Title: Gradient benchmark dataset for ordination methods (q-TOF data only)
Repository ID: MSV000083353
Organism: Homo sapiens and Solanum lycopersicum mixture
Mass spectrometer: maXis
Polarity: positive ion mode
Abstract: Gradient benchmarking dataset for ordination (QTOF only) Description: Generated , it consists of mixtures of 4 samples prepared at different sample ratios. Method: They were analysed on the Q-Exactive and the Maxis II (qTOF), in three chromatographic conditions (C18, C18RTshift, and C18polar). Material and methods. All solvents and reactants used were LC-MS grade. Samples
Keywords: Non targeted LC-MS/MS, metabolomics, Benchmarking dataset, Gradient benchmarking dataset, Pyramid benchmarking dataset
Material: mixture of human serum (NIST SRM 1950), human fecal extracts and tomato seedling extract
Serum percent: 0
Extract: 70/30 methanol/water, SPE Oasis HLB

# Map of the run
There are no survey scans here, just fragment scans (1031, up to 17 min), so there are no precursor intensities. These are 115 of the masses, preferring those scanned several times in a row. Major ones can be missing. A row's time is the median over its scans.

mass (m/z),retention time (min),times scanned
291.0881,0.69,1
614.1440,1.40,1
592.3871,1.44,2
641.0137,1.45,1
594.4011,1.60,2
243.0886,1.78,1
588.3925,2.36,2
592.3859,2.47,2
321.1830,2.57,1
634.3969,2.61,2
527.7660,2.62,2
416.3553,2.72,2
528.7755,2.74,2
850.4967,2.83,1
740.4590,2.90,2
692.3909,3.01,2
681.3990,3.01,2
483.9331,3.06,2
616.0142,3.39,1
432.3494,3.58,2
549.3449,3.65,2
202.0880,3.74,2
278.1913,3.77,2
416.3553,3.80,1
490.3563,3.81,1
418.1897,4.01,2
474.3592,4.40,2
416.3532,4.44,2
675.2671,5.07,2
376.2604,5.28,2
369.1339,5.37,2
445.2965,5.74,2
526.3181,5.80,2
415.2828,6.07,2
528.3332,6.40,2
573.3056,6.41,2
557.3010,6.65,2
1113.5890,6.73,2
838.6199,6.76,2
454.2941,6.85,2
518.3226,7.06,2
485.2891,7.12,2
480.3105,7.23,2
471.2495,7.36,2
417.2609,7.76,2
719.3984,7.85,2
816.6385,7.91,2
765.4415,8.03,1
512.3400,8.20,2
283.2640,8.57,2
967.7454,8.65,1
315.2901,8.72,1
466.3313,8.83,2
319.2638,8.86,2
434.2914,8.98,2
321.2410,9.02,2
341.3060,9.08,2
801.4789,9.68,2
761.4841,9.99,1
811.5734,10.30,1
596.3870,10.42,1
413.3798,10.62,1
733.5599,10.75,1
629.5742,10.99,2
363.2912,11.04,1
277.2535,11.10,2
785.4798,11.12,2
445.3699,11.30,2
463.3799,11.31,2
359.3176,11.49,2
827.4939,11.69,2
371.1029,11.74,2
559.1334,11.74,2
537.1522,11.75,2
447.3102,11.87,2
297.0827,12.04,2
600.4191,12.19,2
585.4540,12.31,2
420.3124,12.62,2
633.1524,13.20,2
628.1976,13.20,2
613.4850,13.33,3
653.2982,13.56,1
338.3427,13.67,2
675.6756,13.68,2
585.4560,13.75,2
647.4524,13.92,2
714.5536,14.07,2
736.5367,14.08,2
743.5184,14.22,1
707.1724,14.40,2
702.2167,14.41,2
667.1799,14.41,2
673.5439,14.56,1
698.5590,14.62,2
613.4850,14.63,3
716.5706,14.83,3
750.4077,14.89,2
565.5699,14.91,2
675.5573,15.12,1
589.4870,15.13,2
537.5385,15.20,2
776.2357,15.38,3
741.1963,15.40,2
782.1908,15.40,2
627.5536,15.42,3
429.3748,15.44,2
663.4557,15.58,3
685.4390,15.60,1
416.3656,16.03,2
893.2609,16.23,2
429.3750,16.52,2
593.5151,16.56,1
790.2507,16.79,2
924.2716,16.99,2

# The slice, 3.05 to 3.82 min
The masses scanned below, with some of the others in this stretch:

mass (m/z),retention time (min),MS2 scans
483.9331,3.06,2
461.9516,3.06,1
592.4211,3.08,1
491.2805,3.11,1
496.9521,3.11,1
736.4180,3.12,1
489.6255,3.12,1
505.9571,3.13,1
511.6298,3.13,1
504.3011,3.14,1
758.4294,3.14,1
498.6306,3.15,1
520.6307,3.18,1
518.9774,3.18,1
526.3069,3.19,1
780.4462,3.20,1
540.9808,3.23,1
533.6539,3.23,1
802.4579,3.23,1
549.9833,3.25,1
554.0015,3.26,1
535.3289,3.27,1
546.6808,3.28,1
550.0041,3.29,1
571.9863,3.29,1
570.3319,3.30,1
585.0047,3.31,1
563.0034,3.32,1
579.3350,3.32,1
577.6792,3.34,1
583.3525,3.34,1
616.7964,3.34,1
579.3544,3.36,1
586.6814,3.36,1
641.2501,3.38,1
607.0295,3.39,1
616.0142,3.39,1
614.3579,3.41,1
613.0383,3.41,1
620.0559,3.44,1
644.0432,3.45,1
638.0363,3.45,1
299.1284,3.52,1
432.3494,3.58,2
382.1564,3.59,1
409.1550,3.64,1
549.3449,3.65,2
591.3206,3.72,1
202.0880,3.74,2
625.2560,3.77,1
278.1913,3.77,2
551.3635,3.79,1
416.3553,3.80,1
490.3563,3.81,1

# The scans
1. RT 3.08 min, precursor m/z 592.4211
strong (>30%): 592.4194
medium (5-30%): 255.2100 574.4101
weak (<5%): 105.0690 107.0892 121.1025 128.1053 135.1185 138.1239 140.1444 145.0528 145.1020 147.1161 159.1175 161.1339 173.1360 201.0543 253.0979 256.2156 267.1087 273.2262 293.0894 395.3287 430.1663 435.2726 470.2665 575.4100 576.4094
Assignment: Ion formula probably C34H58NO7+. This scan alone may not settle the call. (p = 0.82).
Fragment ions: 105.0690 = C8H9+ | 140.1444 = C9H18N+ | 145.1020 = C11H13+ | 147.1161 = C11H15+ | 159.1175 = C12H15+ | 201.0543 = C12H9O3+ | 255.2100 = C19H27+ | 435.2726 = C25H39O6+ | 574.4101 = C34H56NO6+ | 592.4194 = C34H58NO7+ precursor

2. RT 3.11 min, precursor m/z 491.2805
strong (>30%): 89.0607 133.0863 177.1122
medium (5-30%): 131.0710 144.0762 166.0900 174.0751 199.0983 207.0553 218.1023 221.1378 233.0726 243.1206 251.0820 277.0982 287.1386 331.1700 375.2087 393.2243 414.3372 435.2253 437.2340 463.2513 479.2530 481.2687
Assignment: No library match. No confident formula. Small ions: 144.0762 C5H10N3O2+, 133.0863 C6H13O3+, 131.0710 C6H11O3+. Possible markers: 133.0863 (polyethylene glycol unit).

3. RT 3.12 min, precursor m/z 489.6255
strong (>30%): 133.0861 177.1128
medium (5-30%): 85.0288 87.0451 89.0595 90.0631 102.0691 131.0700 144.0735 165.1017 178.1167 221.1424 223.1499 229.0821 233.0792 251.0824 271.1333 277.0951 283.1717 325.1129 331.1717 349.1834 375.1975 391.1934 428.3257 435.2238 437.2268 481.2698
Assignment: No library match. No confident formula. Small ions: 133.0861 C6H13O3+, 89.0595 C4H9O2+, 85.0288 C4H5O2+. Possible markers: 133.0861 (polyethylene glycol unit), 89.0595 (polyethylene glycol unit).

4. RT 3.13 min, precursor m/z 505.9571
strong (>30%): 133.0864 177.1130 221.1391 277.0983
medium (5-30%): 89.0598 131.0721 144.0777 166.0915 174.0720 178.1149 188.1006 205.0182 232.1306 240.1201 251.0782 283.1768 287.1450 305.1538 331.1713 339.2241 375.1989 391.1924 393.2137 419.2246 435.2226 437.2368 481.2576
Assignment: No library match. No confident formula. Small ions: 133.0864 C6H13O3+, 89.0598 C4H9O2+. Possible markers: 133.0864 (polyethylene glycol unit), 89.0598 (polyethylene glycol unit).

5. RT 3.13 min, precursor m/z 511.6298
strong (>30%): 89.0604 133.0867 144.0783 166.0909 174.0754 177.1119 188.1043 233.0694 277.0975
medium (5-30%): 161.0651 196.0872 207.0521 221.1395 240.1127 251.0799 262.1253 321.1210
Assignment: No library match. No confident formula. Small ions: 133.0867 C6H13O3+, 89.0604 C4H9O2+. Possible markers: 133.0867 (polyethylene glycol unit), 89.0604 (polyethylene glycol unit).

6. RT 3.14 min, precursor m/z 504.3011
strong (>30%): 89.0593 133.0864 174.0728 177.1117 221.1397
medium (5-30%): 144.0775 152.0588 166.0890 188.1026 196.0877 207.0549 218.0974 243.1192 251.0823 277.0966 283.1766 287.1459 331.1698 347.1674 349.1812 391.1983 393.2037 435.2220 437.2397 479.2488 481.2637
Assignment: Ion formula probably C21H46NO12+. This scan alone may not settle the call. (p = 0.60).
Fragment ions: 89.0593 = C4H9O2+ | 133.0864 = C6H13O3+ | 177.1117 = C8H17O4+ | 196.0877 = C14H12O+• | 218.0974 = C16H12N+ | 283.1766 = C12H27O7+ | 391.1983 = C18H31O9+ | 437.2397 = C20H37O10+
Chance of each structure for C21H42O12 [M+NH4]+: COC(=O)COCCOCCOCCOCCOCCOCCOCCOCCOCCO, p=15% | O=C(O)CCOCCOCCOCCOCCOCCOCCOCCOCCOCCO, p=12% | not listed, p=73%

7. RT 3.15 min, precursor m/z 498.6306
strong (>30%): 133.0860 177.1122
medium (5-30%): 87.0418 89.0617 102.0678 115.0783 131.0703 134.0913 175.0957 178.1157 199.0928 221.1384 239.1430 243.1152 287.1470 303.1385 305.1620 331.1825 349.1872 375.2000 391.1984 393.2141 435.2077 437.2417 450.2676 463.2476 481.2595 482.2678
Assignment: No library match. No confident formula. Small ions: 133.0860 C6H13O3+, 131.0703 C6H11O3+. Possible markers: 133.0860 (polyethylene glycol unit).

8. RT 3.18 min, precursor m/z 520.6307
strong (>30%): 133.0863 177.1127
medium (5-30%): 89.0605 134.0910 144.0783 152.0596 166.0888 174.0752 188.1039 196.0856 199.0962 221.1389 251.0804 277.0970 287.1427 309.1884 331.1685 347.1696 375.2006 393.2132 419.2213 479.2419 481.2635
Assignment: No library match. No confident formula. Small ions: 133.0863 C6H13O3+, 89.0605 C4H9O2+. Possible markers: 133.0863 (polyethylene glycol unit), 89.0605 (polyethylene glycol unit).

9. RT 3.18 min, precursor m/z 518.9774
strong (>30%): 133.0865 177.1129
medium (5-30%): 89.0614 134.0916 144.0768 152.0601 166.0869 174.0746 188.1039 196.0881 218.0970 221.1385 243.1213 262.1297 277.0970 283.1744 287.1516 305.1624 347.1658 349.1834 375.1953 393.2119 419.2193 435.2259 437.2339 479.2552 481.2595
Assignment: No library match. No confident formula. Small ions: 166.0869 C9H12NO2+, 144.0768 C5H10N3O2+, 133.0865 C6H13O3+. Possible markers: 133.0865 (polyethylene glycol unit).

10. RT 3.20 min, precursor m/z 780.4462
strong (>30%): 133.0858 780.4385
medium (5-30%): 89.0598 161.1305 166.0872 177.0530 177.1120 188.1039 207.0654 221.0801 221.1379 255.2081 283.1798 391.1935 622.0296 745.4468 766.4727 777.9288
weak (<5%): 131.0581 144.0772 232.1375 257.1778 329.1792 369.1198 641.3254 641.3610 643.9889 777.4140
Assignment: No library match. No confident formula. Small ions: 89.0598 C4H9O2+. Possible markers: 89.0598 (polyethylene glycol unit).

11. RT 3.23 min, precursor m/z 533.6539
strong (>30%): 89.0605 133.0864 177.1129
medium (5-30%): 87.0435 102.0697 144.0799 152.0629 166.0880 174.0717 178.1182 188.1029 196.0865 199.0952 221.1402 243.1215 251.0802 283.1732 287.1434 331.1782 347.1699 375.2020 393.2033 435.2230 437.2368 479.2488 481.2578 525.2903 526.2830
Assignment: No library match. No confident formula. Small ions: 133.0864 C6H13O3+, 89.0605 C4H9O2+, 87.0435 C4H7O2+. Possible markers: 133.0864 (polyethylene glycol unit), 89.0605 (polyethylene glycol unit).

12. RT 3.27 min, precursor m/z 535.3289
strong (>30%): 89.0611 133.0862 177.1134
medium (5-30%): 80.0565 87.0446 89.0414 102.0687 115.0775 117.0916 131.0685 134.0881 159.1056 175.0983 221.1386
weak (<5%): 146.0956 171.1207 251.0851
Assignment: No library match. No confident formula. Small ions: 133.0862 C6H13O3+, 117.0916 C6H13O2+, 87.0446 C4H7O2+. Possible markers: 133.0862 (polyethylene glycol unit).

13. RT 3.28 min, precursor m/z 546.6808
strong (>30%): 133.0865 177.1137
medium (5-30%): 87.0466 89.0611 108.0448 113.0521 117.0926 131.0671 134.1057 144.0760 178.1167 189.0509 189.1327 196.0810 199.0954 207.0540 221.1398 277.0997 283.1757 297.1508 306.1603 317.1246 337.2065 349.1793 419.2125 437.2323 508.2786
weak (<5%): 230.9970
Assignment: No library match. No confident formula. Small ions: 133.0865 C6H13O3+, 108.0448 C6H6NO+. Possible markers: 133.0865 (polyethylene glycol unit).

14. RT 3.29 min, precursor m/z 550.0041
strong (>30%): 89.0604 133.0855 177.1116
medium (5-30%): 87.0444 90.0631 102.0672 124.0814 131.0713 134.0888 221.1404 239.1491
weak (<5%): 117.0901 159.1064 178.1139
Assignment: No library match. No confident formula. Small ions: 89.0604 C4H9O2+, 87.0444 C4H7O2+. Possible markers: 89.0604 (polyethylene glycol unit).

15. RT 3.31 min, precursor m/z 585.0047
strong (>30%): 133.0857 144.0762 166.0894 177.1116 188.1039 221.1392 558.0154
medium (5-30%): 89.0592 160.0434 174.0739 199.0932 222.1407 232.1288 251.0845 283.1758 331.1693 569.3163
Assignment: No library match. No confident formula. Small ions: 144.0762 C5H10N3O2+, 89.0592 C4H9O2+.

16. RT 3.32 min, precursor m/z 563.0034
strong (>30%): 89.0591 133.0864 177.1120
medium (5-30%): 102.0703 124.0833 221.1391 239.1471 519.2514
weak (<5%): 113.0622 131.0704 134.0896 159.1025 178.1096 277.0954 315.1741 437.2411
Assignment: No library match. No confident formula. Small ions: 133.0864 C6H13O3+, 89.0591 C4H9O2+. Possible markers: 133.0864 (polyethylene glycol unit), 89.0591 (polyethylene glycol unit).

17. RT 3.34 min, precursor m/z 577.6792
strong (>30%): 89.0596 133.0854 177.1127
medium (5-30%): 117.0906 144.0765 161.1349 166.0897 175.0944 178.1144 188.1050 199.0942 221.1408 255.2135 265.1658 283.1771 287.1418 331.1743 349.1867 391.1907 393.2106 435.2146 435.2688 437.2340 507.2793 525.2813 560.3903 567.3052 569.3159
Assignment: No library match. No confident formula. Small ions: 144.0765 C5H10N3O2+, 89.0596 C4H9O2+. Possible markers: 89.0596 (polyethylene glycol unit).

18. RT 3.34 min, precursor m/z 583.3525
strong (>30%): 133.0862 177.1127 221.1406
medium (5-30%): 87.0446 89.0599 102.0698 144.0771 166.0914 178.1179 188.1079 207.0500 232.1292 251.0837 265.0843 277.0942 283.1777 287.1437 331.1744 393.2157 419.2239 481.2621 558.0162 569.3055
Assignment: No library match. No confident formula. Small ions: 133.0862 C6H13O3+, 89.0599 C4H9O2+, 87.0446 C4H7O2+. Possible markers: 133.0862 (polyethylene glycol unit), 89.0599 (polyethylene glycol unit).

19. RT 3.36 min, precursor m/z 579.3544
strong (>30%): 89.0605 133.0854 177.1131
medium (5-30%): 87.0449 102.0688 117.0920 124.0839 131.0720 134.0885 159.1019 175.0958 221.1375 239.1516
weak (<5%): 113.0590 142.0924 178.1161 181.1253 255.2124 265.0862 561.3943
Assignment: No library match. No confident formula. Small ions: 159.1019 C8H15O3+, 89.0605 C4H9O2+, 87.0449 C4H7O2+. Possible markers: 89.0605 (polyethylene glycol unit).

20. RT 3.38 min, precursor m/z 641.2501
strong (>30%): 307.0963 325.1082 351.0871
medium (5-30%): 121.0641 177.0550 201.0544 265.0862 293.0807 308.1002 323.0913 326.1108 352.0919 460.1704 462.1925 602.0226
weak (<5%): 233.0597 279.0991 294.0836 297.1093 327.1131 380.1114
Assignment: C36H37N2O9+; most likely C36H36N2O9 as [M+H]+. No structure assigned. (p = 0.99). Likely class: 2-arylbenzofuran flavonoids.
Fragment ions: 121.0641 = C8H9O+ | 177.0550 = C10H9O3+ | 201.0544 = C12H9O3+ | 233.0597 = C16H9O2+ | 265.0862 = C17H13O3+ | 279.0991 = C13H15N2O5+ | 293.0807 = C18H13O4+ | 297.1093 = C13H17N2O6+ | 307.0963 = C19H15O4+ | 323.0913 = C19H15O5+ | 325.1082 = C19H17O5+ | 351.0871 = C20H15O6+ | 380.1114 = C21H18NO6+ | 460.1704 = C34H22NO+ | 462.1925 = C27H28NO6+
Chance of each structure for C36H36N2O9 [M+H]+: COc1cc(C2Oc3c(OC)cc(C=CC(=O)NCCc4ccc(O)cc4)cc3C2C(=O)NCC(O)c2ccc(O)cc2)ccc1O (in silico), p=15% | not listed, p=85%

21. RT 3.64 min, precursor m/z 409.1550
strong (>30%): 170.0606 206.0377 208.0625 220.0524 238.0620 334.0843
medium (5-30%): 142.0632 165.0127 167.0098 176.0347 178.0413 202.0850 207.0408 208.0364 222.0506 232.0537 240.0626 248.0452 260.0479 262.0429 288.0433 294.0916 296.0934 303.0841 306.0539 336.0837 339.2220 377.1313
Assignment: [M+H]+ of C20H25ClN2O5: amlodipine, CCOC(=O)C1=C(COCCN)NC(C)=C(C(=O)OC)C1c1ccccc1Cl. (p = 0.97).
Fragment ions: 170.0606 = C11H8NO+ | 176.0347 = C9H6NO3+ | 178.0413 = C10H9ClN+ | 206.0377 = C11H9ClNO+ | 208.0364 = C7H11ClNO4+ | 208.0625 = C13H8N2O+• | 220.0524 = C12H11ClNO+ | 232.0537 = C13H11ClNO+ | 238.0620 = C12H13ClNO2+ | 240.0626 = C8H15ClNO5+ | 248.0452 = C10H13ClO5+• | 260.0479 = C14H11ClNO2+ | 262.0429 = C17H9ClN+ | 294.0916 = C18H15ClN2+• | 296.0934 = C14H17ClN2O3+• | 306.0539 = C15H13ClNO4+ | 334.0843 = C17H17ClNO4+ from *C1=C(C(=O)OCC)C(c2ccccc2Cl)C(C(=O)OC)=C(C)N1
Chance of each structure for C20H25ClN2O5 [M+H]+: amlodipine, CCOC(=O)C1=C(COCCN)NC(C)=C(C(=O)OC)C1c1ccccc1Cl, p=97% | not listed, p=3%

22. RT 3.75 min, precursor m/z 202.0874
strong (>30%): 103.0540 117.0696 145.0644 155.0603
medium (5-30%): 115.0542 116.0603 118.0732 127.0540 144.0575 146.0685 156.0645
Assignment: Ion formula C12H12NO2+; adduct and structure open. (p = 1.00). Likely class: Naphthalenes.
Fragment ions: 103.0540 = C8H7+ | 115.0542 = C9H7+ | 117.0696 = C9H9+ | 127.0540 = C10H7+ | 145.0644 = C10H9O+

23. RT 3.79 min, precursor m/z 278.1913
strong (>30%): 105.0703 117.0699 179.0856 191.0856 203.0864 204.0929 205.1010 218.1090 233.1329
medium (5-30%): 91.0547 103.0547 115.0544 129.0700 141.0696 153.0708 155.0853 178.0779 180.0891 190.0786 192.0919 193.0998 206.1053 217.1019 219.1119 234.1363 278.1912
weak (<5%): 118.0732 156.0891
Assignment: Ion formula C20H24N+; adduct and structure open. (p = 1.00). Likely class: Dibenzocycloheptenes.
Fragment ions: 91.0547 = C7H7+ | 103.0547 = C8H7+ | 105.0703 = C8H9+ | 115.0544 = C9H7+ | 117.0699 = C9H9+ | 129.0700 = C10H9+ | 141.0696 = C11H9+ | 153.0708 = C12H9+ | 155.0853 = C12H11+ | 178.0779 = C14H10+• | 179.0856 = C14H11+ | 191.0856 = C15H11+ | 204.0929 = C16H12+• | 205.1010 = C16H13+ | 218.1090 = C17H14+• | 233.1329 = C18H17+ | 278.1912 = C20H24N+ precursor

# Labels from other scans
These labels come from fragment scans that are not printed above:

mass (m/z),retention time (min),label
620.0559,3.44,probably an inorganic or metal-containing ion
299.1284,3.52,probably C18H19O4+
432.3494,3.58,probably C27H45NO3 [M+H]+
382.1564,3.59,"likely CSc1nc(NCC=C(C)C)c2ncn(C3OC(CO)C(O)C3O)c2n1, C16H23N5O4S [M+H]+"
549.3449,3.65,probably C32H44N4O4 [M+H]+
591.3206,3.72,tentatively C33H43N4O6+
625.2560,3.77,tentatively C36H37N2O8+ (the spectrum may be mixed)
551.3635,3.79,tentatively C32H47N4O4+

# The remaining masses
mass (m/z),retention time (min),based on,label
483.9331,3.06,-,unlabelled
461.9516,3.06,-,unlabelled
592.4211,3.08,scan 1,tentatively C34H58NO7+
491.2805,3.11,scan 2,unlabelled
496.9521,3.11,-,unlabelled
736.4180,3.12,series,"probably an ethoxylated polymer, in a series 44.026 Da apart in neutral mass"
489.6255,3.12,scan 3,unlabelled
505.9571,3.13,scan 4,unlabelled
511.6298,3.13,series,"probably an ethoxylated polymer, in a series 44.026 Da apart in neutral mass"
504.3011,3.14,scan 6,tentatively C21H46NO12+
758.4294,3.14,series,"probably an ethoxylated polymer, in a series 44.026 Da apart in neutral mass"
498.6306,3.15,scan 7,unlabelled
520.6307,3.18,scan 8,unlabelled
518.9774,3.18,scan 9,unlabelled
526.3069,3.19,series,"probably an ethoxylated polymer, in a series 44.026 Da apart in neutral mass"
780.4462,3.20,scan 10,unlabelled
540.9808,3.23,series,"probably an ethoxylated polymer, in a series 44.026 Da apart in neutral mass"
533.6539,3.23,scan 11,unlabelled
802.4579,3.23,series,"probably an ethoxylated polymer, in a series 44.026 Da apart in neutral mass"
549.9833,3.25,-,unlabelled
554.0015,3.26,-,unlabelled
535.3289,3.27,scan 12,unlabelled
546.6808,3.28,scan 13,unlabelled
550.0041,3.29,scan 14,unlabelled
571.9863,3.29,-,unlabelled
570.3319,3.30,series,"probably an ethoxylated polymer, in a series 44.026 Da apart in neutral mass"
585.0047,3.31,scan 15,unlabelled
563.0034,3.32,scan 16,unlabelled
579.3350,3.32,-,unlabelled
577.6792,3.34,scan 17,unlabelled
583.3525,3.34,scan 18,unlabelled
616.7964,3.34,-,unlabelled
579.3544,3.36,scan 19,unlabelled
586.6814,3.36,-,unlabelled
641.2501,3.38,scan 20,probably C36H36N2O9 [M+H]+
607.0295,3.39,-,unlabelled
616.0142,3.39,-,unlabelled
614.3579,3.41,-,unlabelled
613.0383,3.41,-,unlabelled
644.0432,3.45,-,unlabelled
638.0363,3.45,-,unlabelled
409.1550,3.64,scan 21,"amlodipine, C20H25ClN2O5 [M+H]+"
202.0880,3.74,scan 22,C12H12NO2+
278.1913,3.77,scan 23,C20H24N+
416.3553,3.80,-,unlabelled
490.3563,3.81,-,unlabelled